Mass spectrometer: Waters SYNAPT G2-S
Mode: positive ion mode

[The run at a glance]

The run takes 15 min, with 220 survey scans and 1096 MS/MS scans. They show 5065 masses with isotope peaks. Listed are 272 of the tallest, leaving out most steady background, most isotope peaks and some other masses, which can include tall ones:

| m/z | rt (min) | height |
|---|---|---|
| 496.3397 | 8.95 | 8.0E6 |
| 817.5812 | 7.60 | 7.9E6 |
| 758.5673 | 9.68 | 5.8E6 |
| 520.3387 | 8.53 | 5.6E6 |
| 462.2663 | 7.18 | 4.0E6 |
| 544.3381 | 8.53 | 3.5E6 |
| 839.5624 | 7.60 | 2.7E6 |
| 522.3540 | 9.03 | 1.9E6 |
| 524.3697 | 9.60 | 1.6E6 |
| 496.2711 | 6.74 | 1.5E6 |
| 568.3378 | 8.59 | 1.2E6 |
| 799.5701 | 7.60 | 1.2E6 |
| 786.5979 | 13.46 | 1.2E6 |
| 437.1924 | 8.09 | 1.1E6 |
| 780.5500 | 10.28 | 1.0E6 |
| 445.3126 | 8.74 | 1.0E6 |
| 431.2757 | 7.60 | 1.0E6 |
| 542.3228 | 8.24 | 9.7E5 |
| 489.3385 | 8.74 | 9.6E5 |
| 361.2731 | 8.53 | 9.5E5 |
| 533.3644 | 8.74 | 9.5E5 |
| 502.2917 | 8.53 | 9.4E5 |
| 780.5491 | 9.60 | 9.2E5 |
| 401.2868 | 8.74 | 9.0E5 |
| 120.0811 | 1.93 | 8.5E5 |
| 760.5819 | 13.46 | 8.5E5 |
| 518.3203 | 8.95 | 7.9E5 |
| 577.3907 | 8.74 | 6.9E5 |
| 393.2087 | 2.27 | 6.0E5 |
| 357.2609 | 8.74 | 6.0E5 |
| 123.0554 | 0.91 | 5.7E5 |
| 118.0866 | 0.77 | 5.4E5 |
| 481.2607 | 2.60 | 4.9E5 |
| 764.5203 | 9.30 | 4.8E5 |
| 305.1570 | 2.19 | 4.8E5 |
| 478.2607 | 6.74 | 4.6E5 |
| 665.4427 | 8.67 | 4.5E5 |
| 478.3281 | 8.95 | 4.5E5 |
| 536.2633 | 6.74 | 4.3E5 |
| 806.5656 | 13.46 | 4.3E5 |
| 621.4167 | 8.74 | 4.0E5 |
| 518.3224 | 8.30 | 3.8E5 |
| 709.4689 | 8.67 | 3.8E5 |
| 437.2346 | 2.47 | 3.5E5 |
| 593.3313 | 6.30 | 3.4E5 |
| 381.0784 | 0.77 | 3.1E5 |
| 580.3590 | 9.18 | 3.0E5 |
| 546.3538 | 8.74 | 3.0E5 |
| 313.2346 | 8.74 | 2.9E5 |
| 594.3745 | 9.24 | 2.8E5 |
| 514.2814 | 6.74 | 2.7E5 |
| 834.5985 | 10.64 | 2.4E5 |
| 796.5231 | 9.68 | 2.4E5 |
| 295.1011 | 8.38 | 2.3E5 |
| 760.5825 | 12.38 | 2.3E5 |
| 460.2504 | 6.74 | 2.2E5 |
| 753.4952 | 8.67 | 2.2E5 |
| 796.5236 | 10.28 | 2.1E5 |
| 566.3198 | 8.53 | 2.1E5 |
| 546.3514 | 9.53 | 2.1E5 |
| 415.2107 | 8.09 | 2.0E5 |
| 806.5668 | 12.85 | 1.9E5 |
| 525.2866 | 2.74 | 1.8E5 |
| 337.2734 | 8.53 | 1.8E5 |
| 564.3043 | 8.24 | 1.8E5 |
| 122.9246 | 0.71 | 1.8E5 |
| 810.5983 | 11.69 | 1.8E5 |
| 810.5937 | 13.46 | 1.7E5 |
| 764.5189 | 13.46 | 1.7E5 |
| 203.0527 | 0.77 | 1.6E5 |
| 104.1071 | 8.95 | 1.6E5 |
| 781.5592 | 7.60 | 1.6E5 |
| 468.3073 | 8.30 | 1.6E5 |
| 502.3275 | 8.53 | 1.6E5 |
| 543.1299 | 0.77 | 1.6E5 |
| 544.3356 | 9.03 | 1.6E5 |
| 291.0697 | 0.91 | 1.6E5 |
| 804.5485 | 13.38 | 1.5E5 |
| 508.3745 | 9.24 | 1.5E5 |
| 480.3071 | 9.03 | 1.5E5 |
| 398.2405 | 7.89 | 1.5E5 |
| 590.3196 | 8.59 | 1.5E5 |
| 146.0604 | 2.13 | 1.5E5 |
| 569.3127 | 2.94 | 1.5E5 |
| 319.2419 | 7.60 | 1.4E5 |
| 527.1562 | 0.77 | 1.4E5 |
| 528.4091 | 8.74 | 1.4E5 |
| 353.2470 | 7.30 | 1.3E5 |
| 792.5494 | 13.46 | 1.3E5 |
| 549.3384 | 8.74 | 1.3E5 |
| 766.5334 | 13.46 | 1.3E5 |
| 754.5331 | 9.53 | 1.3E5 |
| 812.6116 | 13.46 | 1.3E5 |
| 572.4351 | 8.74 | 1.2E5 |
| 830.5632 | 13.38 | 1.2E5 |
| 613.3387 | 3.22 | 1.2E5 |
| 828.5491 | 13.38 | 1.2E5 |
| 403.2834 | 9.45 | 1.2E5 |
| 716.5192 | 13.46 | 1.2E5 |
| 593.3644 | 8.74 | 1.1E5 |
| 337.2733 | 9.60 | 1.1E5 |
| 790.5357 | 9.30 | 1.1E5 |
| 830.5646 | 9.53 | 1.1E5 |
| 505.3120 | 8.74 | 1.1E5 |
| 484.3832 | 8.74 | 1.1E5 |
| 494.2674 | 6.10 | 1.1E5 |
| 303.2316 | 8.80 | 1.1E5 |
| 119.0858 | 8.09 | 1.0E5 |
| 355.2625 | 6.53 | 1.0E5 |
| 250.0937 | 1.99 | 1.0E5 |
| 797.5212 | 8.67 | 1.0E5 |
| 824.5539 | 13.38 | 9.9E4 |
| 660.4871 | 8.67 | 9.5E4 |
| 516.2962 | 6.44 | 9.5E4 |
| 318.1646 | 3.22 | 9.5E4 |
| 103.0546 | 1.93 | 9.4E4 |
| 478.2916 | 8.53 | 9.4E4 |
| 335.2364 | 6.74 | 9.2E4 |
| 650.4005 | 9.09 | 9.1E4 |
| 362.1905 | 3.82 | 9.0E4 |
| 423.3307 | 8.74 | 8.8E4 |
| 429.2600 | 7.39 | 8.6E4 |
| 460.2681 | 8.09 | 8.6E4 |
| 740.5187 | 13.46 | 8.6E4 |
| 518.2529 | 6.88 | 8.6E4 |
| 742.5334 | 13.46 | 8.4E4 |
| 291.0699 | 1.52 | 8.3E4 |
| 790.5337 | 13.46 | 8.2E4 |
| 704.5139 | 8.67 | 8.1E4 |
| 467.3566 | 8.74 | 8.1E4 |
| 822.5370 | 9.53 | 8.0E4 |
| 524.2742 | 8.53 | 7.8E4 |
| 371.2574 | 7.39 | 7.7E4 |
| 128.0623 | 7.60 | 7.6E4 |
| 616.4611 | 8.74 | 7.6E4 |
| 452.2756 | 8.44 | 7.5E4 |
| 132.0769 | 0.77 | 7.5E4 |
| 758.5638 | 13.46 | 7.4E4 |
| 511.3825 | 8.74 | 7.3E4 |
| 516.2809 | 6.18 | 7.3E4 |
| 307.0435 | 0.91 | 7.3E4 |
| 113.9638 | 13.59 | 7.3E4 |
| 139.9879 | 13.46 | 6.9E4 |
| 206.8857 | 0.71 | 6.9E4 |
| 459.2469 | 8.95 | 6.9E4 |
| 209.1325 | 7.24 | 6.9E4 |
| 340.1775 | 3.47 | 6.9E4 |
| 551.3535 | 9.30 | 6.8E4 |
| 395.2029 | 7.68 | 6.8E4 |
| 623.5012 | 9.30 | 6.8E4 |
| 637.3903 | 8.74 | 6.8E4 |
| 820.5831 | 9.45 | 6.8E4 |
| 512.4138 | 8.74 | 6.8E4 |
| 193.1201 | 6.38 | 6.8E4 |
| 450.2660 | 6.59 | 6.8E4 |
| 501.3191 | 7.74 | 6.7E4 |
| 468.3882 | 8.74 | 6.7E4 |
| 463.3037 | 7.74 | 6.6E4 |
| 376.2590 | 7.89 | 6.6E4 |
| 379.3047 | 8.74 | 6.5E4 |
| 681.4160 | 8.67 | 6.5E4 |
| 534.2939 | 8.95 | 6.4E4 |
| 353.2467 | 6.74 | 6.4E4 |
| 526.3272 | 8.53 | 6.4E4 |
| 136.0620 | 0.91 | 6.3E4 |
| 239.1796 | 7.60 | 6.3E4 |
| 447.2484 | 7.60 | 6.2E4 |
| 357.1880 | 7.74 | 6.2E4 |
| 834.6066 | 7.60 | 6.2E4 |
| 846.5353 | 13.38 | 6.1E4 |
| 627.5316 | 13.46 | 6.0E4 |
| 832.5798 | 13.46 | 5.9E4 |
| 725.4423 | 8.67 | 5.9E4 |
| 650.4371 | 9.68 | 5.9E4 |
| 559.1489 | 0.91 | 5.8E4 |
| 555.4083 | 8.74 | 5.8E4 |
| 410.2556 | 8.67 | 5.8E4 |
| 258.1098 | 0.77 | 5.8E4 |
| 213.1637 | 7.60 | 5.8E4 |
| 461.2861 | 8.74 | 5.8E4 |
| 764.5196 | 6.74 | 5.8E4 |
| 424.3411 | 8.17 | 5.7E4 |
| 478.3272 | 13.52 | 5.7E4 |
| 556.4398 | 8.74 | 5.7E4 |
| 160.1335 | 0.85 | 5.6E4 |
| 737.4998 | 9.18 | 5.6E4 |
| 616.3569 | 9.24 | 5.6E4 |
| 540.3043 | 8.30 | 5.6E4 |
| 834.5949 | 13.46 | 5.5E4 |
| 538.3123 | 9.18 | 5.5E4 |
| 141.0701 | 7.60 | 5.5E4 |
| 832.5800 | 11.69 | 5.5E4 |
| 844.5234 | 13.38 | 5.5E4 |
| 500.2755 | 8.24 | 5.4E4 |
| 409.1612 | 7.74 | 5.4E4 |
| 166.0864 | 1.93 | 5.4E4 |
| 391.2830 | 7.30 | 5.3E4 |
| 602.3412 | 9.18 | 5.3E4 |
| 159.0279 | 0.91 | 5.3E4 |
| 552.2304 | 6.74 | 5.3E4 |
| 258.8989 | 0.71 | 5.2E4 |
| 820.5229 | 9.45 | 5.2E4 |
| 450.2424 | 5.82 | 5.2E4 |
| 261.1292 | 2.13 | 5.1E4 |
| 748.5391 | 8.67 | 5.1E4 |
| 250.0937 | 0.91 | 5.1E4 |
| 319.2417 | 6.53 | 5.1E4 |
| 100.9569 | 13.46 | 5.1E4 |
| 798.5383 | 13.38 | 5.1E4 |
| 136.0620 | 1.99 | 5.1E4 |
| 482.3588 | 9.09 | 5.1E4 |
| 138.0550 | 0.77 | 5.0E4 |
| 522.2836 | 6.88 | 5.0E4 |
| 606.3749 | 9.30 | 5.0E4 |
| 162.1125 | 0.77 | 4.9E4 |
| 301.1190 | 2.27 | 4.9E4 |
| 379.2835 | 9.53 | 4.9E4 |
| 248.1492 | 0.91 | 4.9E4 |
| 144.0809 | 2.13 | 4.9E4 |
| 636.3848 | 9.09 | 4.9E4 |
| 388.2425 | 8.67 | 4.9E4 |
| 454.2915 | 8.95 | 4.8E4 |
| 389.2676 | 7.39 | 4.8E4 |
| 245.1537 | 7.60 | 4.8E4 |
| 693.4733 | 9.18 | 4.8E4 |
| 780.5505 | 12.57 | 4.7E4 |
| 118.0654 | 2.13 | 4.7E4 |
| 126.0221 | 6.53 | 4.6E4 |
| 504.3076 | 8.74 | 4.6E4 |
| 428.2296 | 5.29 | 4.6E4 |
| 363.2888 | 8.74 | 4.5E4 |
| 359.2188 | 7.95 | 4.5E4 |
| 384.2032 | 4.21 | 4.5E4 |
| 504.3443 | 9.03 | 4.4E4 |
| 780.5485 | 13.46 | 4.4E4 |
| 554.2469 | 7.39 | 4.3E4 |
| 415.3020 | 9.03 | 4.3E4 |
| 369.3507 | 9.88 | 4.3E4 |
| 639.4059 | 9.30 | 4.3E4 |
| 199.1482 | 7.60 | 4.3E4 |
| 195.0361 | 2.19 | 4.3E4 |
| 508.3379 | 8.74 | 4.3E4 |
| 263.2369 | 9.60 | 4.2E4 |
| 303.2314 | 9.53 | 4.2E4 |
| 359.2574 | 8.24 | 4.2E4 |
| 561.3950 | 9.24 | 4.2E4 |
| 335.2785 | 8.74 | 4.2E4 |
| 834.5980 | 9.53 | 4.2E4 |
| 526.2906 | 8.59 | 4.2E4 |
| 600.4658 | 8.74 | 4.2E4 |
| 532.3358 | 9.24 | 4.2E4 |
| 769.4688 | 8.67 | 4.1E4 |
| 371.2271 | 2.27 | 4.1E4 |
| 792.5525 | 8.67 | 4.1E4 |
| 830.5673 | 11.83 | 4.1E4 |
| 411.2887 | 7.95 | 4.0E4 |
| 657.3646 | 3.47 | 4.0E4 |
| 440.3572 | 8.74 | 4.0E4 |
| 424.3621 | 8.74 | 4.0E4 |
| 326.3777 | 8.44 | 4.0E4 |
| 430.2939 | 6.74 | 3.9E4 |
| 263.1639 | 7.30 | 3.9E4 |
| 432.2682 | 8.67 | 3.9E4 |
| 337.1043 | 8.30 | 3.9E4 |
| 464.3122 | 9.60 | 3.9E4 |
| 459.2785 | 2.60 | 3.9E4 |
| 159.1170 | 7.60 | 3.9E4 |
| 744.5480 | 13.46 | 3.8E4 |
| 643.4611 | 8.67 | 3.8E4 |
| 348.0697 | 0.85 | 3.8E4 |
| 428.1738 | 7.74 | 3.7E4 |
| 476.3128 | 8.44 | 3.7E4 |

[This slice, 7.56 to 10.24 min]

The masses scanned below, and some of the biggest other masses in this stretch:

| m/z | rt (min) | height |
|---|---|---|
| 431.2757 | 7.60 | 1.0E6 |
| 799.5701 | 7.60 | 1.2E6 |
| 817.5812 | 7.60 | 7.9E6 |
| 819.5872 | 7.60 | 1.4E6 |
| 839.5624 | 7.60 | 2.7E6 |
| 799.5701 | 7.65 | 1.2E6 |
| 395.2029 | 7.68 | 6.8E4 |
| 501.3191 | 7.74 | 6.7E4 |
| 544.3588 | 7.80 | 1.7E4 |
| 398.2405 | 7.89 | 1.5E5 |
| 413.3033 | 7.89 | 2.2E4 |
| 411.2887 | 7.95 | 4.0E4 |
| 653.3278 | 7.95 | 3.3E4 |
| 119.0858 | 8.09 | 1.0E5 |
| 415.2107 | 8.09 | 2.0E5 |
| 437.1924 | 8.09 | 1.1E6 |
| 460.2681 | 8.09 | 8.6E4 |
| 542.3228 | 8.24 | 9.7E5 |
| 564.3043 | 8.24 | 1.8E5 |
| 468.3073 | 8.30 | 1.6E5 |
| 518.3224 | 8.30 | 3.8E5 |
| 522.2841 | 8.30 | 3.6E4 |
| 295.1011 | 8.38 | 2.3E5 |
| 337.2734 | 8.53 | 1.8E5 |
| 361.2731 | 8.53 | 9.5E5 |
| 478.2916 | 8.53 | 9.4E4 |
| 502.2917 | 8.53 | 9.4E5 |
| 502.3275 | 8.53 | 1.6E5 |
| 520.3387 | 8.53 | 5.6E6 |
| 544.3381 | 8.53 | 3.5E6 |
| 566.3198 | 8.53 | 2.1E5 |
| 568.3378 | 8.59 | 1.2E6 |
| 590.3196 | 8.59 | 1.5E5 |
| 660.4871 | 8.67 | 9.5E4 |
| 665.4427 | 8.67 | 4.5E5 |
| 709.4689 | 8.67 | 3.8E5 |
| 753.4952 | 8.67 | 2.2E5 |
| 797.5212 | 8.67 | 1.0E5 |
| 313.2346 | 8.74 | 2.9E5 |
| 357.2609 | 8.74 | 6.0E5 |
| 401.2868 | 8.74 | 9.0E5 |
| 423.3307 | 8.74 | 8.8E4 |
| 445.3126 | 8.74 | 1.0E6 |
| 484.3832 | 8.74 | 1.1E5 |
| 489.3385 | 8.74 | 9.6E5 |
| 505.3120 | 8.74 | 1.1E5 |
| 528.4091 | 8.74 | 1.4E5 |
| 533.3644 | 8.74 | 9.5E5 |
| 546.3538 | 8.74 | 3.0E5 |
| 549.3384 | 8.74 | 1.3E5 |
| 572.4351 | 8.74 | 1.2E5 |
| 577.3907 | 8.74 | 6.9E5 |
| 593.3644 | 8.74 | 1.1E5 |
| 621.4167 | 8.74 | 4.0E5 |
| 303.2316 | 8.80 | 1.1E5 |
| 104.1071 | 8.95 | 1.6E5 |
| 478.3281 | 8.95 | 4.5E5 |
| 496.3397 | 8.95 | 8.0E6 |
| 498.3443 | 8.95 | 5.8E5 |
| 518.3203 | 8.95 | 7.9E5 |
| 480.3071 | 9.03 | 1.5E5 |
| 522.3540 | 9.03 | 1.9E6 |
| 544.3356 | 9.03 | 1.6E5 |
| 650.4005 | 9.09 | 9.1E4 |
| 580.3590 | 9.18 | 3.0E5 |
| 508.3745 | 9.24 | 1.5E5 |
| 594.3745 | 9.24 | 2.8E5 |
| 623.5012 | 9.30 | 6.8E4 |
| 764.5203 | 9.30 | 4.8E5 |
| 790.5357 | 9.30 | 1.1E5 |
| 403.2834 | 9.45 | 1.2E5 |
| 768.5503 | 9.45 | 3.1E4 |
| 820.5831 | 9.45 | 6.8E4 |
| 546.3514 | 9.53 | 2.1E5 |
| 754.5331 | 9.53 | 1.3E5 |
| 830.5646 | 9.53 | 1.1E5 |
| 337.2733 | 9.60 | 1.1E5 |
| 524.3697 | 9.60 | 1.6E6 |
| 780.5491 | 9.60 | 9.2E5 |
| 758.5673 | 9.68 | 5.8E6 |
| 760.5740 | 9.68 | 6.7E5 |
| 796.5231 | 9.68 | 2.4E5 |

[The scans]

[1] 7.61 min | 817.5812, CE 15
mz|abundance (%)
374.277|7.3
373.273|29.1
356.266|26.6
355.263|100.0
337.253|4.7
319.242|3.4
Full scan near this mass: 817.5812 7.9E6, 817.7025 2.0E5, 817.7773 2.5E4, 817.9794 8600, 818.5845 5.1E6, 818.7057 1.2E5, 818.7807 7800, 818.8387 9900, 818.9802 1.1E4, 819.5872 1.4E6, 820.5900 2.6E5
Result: Composition C48H81O10+; not identified further.
Assigned peaks: 337.253 C24H33O+ | 355.263 C24H35O2+ | 373.273 C24H37O3+

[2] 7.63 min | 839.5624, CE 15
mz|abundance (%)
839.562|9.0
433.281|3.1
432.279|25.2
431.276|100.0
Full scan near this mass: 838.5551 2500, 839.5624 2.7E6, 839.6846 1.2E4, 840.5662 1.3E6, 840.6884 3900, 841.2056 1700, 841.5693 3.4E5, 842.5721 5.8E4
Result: Comes out with scan 1, and together they fit one molecule, C48H80O10, as [M+H]+ there and [M+Na]+ here. That would make the ion C48H80NaO10+.

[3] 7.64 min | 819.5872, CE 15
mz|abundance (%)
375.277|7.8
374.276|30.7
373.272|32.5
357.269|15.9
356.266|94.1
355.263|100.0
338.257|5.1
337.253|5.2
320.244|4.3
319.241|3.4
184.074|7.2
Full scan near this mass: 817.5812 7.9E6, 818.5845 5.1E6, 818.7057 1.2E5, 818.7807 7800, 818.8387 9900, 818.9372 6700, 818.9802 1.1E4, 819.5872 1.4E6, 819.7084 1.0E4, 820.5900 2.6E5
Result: Ion formula probably C48H81O10+. What was isolated is the M+2 isotope of that ion.

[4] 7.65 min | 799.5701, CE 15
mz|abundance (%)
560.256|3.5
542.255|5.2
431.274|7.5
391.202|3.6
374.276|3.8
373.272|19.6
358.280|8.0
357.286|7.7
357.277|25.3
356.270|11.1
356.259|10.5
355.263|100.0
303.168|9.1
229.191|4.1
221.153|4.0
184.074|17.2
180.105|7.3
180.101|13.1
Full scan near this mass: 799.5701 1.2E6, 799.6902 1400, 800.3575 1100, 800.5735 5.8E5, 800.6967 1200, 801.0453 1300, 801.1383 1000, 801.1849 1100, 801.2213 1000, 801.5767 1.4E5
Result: Ion formula probably C48H79O9+. Another ion of the same compound would help confirm this.
Assigned peaks: 221.153 C14H21O2+ | 355.263 C24H35O2+ | 431.274 C33H35+

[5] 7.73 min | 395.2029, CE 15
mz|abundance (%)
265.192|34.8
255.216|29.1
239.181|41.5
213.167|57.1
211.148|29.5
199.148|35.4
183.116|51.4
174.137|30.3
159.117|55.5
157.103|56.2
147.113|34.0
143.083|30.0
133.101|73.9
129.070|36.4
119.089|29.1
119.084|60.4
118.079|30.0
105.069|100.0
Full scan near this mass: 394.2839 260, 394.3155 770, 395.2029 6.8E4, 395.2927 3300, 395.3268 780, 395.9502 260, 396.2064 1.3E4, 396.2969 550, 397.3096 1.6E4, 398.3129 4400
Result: Ion formula probably C22H29F2O4+.

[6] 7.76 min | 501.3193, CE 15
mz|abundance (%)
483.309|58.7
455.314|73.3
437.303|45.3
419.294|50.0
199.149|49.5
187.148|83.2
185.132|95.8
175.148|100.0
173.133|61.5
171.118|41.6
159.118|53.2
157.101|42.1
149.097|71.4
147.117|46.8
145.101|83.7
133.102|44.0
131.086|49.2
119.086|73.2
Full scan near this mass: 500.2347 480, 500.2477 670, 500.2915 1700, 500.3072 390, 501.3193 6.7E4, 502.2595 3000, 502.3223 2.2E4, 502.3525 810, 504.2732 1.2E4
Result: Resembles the [M+H]+ spectrum of ilexgeninA (CC1CCC2(C(=O)O)CCC3(C)C(=CCC4C5(C)CCC(O)C(C)(C(=O)O)C5CCC43C)C2C1(C)O, m/z 503.3367); the precursor differs by -H2. Ion C30H45O6+, neutral C30H44O6. The scaffold is a hypothesis.
Assigned peaks: 119.086 C9H11+ | 131.086 C10H11+ | 133.102 C10H13+ | 145.101 C11H13+ | 147.117 C11H15+ | 157.101 C12H13+ | 159.118 C12H15+ | 171.118 C13H15+ | 173.133 C13H17+ | 175.148 C13H19+ | 185.132 C14H17+ | 187.148 C14H19+ | 199.149 C15H19+ | 419.294 C29H39O2+

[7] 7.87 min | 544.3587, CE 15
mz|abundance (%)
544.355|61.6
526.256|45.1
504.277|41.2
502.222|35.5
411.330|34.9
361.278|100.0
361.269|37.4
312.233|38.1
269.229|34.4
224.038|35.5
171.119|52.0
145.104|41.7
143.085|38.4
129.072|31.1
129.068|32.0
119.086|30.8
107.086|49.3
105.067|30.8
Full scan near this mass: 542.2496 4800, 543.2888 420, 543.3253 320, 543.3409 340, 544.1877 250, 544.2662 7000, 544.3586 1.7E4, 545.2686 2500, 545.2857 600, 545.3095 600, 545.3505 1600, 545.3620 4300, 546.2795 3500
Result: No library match. No confident formula.

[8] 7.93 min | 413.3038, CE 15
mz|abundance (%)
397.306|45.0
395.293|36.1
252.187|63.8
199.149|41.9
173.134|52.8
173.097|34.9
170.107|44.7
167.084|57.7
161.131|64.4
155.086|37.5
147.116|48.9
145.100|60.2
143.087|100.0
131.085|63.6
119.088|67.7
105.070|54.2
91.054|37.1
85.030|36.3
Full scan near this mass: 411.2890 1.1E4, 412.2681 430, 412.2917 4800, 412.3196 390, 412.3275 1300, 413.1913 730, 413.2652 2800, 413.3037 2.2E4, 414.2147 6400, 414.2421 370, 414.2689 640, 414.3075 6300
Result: Composition C27H41O3+; not identified further. A better scan would help confirm this.

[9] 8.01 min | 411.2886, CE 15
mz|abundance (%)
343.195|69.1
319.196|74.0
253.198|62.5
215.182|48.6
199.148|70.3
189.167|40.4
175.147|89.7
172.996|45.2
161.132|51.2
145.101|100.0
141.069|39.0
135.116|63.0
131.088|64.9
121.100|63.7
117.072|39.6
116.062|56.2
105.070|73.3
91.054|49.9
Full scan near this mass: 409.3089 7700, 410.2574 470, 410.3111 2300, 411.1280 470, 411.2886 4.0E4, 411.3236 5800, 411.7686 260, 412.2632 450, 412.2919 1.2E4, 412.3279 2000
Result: Ion formula probably C27H39O3+. This spectrum alone may not be enough to confirm it.

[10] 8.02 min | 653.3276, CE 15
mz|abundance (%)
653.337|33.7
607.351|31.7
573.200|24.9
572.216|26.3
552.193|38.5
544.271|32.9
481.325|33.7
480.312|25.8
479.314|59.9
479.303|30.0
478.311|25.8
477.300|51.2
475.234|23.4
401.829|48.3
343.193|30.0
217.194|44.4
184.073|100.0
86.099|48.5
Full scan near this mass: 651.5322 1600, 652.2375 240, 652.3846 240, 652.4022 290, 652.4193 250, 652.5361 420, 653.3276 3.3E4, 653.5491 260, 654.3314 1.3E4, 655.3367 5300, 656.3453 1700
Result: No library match. No confident formula. Neutral losses: C6H8O6 to 477.300.

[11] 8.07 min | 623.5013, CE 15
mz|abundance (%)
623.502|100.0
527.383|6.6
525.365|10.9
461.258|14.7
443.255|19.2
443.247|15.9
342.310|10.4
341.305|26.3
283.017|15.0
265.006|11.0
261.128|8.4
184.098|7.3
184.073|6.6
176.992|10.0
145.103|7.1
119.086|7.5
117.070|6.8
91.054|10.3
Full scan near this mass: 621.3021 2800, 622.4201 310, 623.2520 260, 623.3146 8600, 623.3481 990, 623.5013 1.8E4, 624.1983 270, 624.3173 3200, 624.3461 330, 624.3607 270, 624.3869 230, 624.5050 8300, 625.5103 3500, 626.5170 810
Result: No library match. No confident formula.

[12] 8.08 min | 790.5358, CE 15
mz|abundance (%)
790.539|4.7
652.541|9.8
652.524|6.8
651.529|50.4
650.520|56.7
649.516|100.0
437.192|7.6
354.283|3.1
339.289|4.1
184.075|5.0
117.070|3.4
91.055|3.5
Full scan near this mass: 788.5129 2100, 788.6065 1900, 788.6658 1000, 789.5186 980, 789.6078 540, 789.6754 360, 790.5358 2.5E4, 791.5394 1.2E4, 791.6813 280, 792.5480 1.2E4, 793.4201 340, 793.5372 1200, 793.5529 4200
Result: phosphatidylethanolamine; PE 40:7; C45H76NO8P; [M+H]+.
Assigned peaks: 339.289 C21H39O3+ | 790.539 C45H77NO8P+ precursor

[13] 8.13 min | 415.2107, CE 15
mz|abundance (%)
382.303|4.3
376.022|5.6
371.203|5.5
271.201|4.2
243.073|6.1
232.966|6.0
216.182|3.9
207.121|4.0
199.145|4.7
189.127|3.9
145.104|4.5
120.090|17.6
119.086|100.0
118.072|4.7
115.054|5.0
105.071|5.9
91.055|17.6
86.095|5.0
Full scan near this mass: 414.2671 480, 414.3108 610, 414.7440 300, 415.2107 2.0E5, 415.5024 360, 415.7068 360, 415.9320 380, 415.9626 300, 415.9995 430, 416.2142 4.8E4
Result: Composition C24H31O6+; not identified further.
Assigned peaks: 91.055 C7H7+ | 115.054 C9H7+ | 119.086 C9H11+

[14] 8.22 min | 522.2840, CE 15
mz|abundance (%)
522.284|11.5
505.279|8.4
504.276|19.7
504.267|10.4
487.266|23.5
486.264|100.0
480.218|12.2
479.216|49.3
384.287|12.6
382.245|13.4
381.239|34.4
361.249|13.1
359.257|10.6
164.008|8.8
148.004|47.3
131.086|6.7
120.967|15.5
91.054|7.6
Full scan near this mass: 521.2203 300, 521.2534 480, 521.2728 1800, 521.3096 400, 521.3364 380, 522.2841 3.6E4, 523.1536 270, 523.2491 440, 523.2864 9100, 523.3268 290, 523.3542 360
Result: Composition C26H45NNaO6S+; not identified further.
Assigned peaks: 91.054 C7H7+ | 131.086 C10H11+ | 148.004 C2H7NNaO3S+ | 384.287 C23H39NNaO2+ (C3H6O4S lost) | 504.276 C26H43NNaO5S+ (H2O lost) | 522.284 C26H45NNaO6S+ precursor
Chance of each structure for C26H45NO6S [M+Na]+: 0.12 Taurodeoxycholic acid, CC(CCC(=O)NCCS(=O)(=O)O)C1CCC2C3CCC4CC(O)CCC4(C)C3CC(O)C12C | 0.88 other

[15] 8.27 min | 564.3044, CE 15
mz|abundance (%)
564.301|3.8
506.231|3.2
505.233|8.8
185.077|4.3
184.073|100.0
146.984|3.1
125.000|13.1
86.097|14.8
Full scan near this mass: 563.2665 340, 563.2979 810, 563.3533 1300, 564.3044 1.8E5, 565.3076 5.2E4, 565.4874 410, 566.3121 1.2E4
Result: Composition C28H48NNaO7P+; not identified further.
Assigned peaks: 86.097 C5H12N+ | 505.233 C25H39NaO7P+ (C3H9N lost) | 564.301 C28H48NNaO7P+ precursor

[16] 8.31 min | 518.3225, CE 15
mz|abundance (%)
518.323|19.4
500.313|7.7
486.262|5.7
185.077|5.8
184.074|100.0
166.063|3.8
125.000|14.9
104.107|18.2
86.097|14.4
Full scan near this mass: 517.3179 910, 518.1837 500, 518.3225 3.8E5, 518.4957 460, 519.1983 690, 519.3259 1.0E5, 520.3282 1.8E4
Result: LPC 18:3, C26H48NO7P, [M+H]+; lysophosphatidylcholine by its class-specific fragments. Double-bond position and branching are not determined.
Assigned peaks: 86.097 C5H12N+ | 104.107 C5H14NO+ | 125.000 C2H6O4P+ | 184.074 C5H15NO4P+ | 500.313 C26H47NO6P+ (H2O lost) | 518.323 C26H49NO7P+ precursor

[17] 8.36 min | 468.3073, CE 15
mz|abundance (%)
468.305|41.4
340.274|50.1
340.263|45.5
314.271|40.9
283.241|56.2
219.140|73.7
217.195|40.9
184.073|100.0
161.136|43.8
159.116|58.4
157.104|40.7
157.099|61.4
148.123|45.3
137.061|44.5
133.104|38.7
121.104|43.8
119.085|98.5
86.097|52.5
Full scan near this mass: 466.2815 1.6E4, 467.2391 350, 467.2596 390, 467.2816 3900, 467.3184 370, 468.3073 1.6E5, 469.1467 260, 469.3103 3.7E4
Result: Composition C22H47NO7P+; not identified further. A better scan would help confirm this.

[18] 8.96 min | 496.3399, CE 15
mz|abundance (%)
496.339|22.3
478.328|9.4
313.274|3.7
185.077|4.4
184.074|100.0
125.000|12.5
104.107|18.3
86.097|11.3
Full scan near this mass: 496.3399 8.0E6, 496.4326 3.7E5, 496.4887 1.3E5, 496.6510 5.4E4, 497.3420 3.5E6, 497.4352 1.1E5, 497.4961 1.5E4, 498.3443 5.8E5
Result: Lipid: LPC 16:0 (C24H50NO7P, [M+H]+). The spectrum gives chain length, not branching or attachment site.
Assigned peaks: 86.097 C5H12N+ | 104.107 C5H14NO+ | 125.000 C2H6O4P+ | 184.074 C5H15NO4P+ | 478.328 C24H49NO6P+ (H2O lost) | 496.339 C24H51NO7P+ precursor

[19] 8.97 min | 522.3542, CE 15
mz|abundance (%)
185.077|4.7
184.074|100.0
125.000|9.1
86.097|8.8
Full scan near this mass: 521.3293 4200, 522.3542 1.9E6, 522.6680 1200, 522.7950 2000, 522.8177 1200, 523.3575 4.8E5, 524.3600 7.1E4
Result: Composition C26H53NO7P+; not identified further.
Assigned peaks: 86.097 C5H12N+ | 125.000 C2H6O4P+ | 184.074 C5H15NO4P+

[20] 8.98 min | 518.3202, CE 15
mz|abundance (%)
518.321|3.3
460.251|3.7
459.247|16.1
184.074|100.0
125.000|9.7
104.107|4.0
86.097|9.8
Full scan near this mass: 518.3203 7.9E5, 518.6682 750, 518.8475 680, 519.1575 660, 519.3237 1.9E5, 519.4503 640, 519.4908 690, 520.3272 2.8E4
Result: Appears at about the same time as scan 18, and together they fit one molecule, C24H50NO7P, as [M+H]+ there and [M+Na]+ here. So this ion is probably C24H50NNaO7P+.
Assigned peaks: 86.097 C5H12N+ | 459.247 C21H41NaO7P+ (C3H9N lost) | 518.321 C24H50NNaO7P+ precursor

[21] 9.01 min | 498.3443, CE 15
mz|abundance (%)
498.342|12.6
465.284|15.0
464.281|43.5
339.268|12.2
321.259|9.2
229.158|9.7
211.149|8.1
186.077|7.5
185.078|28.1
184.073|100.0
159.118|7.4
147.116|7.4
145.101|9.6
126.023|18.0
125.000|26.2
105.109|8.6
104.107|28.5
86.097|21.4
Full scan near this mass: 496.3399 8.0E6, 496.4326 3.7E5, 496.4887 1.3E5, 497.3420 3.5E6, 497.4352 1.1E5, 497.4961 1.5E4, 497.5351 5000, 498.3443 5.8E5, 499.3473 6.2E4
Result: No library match. No confident formula.

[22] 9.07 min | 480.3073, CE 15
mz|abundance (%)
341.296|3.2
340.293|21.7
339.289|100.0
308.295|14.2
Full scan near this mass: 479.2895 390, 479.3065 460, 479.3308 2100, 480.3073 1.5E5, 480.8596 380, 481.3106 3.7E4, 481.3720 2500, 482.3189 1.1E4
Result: Fragments are those of a lysophosphatidylethanolamine. Mass fits LPE 18:1, C23H46NO7P, as [M+H]+. The chain is known only by its carbons and double bonds.
Assigned peaks: 308.295 C20H38NO+ (C3H9O6P lost) | 339.289 C21H39O3+ (C2H8NO4P lost)

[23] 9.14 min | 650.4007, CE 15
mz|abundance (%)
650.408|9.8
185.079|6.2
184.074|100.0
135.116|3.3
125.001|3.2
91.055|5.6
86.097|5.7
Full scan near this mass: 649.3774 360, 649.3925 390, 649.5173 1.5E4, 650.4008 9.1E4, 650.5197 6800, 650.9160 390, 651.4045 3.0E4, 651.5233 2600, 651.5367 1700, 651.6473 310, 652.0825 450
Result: Likely the lipid PC 24:2;O2 (C32H61NO10P, [M]+).
Assigned peaks: 86.097 C5H12N+ | 91.055 C7H7+ | 184.074 C5H15NO4P+ | 650.408 C32H61NO10P+ precursor

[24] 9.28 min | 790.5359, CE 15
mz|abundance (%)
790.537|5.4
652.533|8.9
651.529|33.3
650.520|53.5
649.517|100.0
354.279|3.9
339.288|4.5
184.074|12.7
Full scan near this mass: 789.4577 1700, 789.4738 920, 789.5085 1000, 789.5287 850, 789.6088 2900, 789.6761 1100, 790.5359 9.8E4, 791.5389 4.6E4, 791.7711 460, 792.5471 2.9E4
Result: Composition C45H77NO8P+; not identified further.

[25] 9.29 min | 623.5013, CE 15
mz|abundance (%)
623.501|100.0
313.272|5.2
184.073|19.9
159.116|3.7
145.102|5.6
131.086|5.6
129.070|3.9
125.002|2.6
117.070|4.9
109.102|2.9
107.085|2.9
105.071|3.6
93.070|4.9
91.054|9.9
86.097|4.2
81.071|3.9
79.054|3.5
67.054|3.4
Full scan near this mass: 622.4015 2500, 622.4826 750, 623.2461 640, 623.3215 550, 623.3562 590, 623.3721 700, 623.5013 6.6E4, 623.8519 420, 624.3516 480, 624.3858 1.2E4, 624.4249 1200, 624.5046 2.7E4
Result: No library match. No confident formula.

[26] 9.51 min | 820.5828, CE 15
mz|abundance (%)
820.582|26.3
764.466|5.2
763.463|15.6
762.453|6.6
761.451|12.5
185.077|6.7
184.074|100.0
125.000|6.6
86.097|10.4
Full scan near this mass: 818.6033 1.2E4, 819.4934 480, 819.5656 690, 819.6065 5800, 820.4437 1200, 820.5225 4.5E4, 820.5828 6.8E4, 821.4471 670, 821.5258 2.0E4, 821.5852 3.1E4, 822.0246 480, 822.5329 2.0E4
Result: Ion formula probably C47H83NO8P+.
Assigned peaks: 86.097 C5H12N+ | 125.000 C2H6O4P+ | 184.074 C5H15NO4P+ | 820.582 C47H83NO8P+ precursor

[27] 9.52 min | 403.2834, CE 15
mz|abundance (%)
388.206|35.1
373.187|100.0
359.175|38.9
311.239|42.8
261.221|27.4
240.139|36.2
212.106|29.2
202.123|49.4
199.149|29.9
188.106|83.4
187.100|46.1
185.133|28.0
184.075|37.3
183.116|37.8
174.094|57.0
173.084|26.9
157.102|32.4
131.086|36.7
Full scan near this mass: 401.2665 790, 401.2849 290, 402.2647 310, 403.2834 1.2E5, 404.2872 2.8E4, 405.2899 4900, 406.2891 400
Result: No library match. No confident formula.

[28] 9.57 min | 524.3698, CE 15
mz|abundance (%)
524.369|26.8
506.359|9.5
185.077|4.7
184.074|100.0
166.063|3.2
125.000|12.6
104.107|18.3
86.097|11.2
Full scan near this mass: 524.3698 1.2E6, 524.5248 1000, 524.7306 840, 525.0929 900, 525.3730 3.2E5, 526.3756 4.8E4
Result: lysophosphatidylcholine; LPC 18:0; C26H54NO7P; [M+H]+.
Assigned peaks: 86.097 C5H12N+ | 104.107 C5H14NO+ | 125.000 C2H6O4P+ | 184.074 C5H15NO4P+ | 524.369 C26H55NO7P+ precursor

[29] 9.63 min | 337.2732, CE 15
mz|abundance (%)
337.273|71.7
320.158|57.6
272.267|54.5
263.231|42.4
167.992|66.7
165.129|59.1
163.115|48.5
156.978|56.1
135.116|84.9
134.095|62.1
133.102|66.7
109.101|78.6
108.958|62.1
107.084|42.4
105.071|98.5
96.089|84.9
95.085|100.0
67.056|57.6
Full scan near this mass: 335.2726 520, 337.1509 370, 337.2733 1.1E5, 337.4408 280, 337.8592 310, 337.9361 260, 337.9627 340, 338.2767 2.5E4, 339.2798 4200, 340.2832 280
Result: Composition C21H37O3+; not identified further. Much of the strong signal is not assigned to this ion.

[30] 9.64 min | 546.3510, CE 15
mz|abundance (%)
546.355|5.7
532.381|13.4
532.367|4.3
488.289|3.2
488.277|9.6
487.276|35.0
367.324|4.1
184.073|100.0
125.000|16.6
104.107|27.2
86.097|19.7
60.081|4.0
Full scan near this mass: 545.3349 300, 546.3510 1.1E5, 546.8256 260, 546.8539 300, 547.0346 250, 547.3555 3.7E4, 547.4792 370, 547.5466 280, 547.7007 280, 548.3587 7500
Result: Elutes with scan 28, and the two masses fit one molecule, C26H54NO7P, as [M+H]+ there and [M+Na]+ here. That would make the ion C26H54NNaO7P+.
Assigned peaks: 86.097 C5H12N+ | 104.107 C5H14NO+ | 546.355 C26H54NNaO7P+ precursor

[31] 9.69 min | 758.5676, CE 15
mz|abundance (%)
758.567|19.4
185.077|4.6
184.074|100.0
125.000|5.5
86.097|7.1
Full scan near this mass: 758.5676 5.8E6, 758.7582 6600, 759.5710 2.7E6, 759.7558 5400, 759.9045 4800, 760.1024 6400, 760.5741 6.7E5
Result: PC 34:2, C42H80NO8P, [M+H]+; phosphatidylcholine by its class-specific fragments. Only the total of carbons and double bonds is known.
Assigned peaks: 86.097 C5H12N+ | 125.000 C2H6O4P+ | 184.074 C5H15NO4P+ | 758.567 C42H81NO8P+ precursor

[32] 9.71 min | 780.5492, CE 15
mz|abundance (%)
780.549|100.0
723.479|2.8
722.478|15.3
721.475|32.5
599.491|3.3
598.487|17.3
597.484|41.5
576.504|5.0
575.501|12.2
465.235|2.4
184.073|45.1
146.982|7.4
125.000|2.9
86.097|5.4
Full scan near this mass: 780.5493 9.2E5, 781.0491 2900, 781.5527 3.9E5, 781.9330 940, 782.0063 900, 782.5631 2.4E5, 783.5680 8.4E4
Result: Comes out with scan 31, and together they fit one molecule, C42H80NO8P, as [M+H]+ there and [M+Na]+ here. That would make the ion C42H80NNaO8P+.
Assigned peaks: 86.097 C5H12N+ | 146.982 C2H5NaO4P+ | 575.501 C35H68NaO4+ | 780.549 C42H80NNaO8P+ precursor

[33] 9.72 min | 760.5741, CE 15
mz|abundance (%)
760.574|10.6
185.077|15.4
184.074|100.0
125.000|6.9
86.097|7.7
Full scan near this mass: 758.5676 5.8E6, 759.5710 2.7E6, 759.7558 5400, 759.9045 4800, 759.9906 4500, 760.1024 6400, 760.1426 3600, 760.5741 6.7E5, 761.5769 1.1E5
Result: Tentatively the lipid PC 34:2 (C42H80NO8P, [M+H]+). What was isolated is the M+2 isotope of that ion.

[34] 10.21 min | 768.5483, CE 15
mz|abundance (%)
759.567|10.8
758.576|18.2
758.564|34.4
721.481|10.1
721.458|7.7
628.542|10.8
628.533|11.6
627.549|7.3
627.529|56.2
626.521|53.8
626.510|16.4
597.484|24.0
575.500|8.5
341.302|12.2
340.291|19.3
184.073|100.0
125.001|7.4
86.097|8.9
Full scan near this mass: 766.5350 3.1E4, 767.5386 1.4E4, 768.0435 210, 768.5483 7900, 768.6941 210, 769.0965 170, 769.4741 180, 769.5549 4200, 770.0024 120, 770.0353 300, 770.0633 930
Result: Ion formula probably C43H79NO8P+.
Assigned peaks: 86.097 C5H12N+ | 125.001 C2H6O4P+ | 184.073 C5H15NO4P+ | 597.484 C32H70O7P+ (C11H9NO lost) | 626.510 C33H73NO7P+ (C10H6O lost) | 627.549 C38H76O4P+ (C5H3NO4 lost) | 628.542 C37H75NO4P+ (C6H4O4 lost)

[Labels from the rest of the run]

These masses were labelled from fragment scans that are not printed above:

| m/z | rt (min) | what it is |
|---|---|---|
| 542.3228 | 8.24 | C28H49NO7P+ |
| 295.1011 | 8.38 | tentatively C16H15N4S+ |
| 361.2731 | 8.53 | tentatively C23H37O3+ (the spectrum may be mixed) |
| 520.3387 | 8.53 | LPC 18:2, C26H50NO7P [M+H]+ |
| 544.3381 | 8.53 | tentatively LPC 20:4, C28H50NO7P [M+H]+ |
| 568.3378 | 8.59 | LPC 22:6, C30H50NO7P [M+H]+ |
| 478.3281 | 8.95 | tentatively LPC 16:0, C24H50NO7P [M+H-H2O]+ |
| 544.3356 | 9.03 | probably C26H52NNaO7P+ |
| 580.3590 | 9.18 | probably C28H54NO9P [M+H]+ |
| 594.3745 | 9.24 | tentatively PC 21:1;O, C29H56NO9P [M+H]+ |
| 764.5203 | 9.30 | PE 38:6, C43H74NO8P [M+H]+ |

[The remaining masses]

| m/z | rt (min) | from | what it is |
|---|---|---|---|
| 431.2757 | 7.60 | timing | probably an in-source fragment of the molecule that gives 839.5624 (C48H80NaO10+) |
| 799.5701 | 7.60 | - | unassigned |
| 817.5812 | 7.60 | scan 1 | C48H81O10+ |
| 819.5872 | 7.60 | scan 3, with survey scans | probably an isotope peak of 817.5812 |
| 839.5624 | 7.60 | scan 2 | C48H80NaO10+ |
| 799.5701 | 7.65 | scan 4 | tentatively C48H79O9+ |
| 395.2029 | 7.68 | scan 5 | tentatively C22H29F2O4+ |
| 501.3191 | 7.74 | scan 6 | probably C30H44O6 [M+H]+ |
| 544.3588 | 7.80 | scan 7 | unassigned |
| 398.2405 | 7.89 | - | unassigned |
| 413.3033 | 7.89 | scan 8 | probably C27H41O3+ |
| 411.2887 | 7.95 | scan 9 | tentatively C27H39O3+ |
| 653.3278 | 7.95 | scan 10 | unassigned |
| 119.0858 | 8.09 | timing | probably an in-source fragment of the molecule that gives 415.2107 (C24H31O6+) |
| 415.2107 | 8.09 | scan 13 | C24H31O6+ |
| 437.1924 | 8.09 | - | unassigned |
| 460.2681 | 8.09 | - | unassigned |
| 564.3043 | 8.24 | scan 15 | C28H48NNaO7P+ |
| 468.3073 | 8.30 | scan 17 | probably C22H47NO7P+ |
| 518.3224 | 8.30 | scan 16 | LPC 18:3, C26H48NO7P [M+H]+ |
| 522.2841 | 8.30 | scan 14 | C26H45NNaO6S+ |
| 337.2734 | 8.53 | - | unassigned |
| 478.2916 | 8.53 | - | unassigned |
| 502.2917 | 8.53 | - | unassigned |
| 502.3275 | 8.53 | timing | probably [M+H-H2O]+ of the molecule that gives 520.3387 (LPC 18:2) |
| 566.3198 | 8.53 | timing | probably [M+Na]+ of the molecule that gives 544.3381 (tentatively LPC 20:4) |
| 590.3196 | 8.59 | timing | probably [M+Na]+ of the molecule that gives 568.3378 (LPC 22:6) |
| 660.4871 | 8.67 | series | likely an ethoxylated polymer, one of a series 44.026 Da apart in neutral mass |
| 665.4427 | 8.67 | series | likely an ethoxylated polymer, one of a series 44.026 Da apart in neutral mass |
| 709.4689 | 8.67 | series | likely an ethoxylated polymer, one of a series 44.026 Da apart in neutral mass |
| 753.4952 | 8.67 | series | likely an ethoxylated polymer, one of a series 44.026 Da apart in neutral mass |
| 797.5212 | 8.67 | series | likely an ethoxylated polymer, one of a series 44.026 Da apart in neutral mass |
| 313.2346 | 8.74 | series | likely an ethoxylated polymer, one of a series 44.026 Da apart in neutral mass |
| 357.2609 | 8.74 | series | likely an ethoxylated polymer, one of a series 44.026 Da apart in neutral mass |
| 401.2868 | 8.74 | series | likely an ethoxylated polymer, one of a series 44.026 Da apart in neutral mass |
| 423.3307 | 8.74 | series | likely an ethoxylated polymer, one of a series 44.026 Da apart in neutral mass |
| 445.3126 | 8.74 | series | likely an ethoxylated polymer, one of a series 44.026 Da apart in neutral mass |
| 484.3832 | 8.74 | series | likely an ethoxylated polymer, one of a series 44.026 Da apart in neutral mass |
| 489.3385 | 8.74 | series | likely an ethoxylated polymer, one of a series 44.026 Da apart in neutral mass |
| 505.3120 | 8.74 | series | likely an ethoxylated polymer, one of a series 44.026 Da apart in neutral mass |
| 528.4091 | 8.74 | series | likely an ethoxylated polymer, one of a series 44.026 Da apart in neutral mass |
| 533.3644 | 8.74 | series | likely an ethoxylated polymer, one of a series 44.026 Da apart in neutral mass |
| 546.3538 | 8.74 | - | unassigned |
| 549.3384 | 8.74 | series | likely an ethoxylated polymer, one of a series 44.026 Da apart in neutral mass |
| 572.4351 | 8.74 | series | likely an ethoxylated polymer, one of a series 44.026 Da apart in neutral mass |
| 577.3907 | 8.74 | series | likely an ethoxylated polymer, one of a series 44.026 Da apart in neutral mass |
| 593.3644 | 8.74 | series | likely an ethoxylated polymer, one of a series 44.026 Da apart in neutral mass |
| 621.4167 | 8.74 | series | likely an ethoxylated polymer, one of a series 44.026 Da apart in neutral mass |
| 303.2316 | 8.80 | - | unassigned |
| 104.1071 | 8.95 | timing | probably an in-source fragment of the molecule that gives 496.3397 (LPC 16:0) |
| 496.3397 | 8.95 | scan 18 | LPC 16:0, C24H50NO7P [M+H]+ |
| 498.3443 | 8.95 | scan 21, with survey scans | probably an isotope peak of 496.3397 |
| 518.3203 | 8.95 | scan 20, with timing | probably [M+Na]+ of the molecule that gives 496.3397 (LPC 16:0) |
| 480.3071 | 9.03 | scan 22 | LPE 18:1, C23H46NO7P [M+H]+ |
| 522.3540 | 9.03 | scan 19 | C26H53NO7P+ |
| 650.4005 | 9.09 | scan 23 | likely PC 24:2;O2, C32H61NO10P [M]+ |
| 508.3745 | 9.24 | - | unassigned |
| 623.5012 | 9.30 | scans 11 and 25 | unassigned |
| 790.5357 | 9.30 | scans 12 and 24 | PE 40:7, C45H76NO8P [M+H]+ |
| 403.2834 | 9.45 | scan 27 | unassigned |
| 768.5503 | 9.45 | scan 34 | tentatively C43H79NO8P+ |
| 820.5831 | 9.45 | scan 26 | tentatively C47H83NO8P+ |
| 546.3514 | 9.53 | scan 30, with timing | probably [M+Na]+ of the molecule that gives 524.3697 (LPC 18:0) |
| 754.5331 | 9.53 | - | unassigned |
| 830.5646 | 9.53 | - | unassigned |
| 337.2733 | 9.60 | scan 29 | probably C21H37O3+ (the spectrum may be mixed) |
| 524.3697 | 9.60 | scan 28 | LPC 18:0, C26H54NO7P [M+H]+ |
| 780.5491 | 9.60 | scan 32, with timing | probably [M+Na]+ of the molecule that gives 758.5673 (PC 34:2) |
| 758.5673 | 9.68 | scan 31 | PC 34:2, C42H80NO8P [M+H]+ |
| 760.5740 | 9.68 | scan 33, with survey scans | probably an isotope peak of 758.5673 |
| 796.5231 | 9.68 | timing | probably [M+K]+ of the molecule that gives 758.5673 (PC 34:2) |

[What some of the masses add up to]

- At 8.53 min, 2 masses probably come from one molecule, LPC 18:2 (C26H50NO7P): 520.3387 [M+H]+ and 502.3275 [M+H-H2O]+.
- At 8.53 min, 2 masses probably come from one molecule, tentatively LPC 20:4 (C28H50NO7P): 544.3381 [M+H]+ and 566.3198 [M+Na]+.
- At 8.59 min, 2 masses probably come from one molecule, LPC 22:6 (C30H50NO7P): 568.3378 [M+H]+ and 590.3196 [M+Na]+.
- At 8.95 min, 3 masses probably come from one molecule, LPC 16:0 (C24H50NO7P): 496.3397 [M+H]+, 518.3203 [M+Na]+ and 104.1071 fragment.
- At 9.60 min, 2 masses probably come from one molecule, LPC 18:0 (C26H54NO7P): 524.3697 [M+H]+ and 546.3514 [M+Na]+.
- At 9.68 min, 3 masses probably come from one molecule, PC 34:2 (C42H80NO8P): 758.5673 [M+H]+, 780.5491 [M+Na]+ and 796.5231 [M+K]+.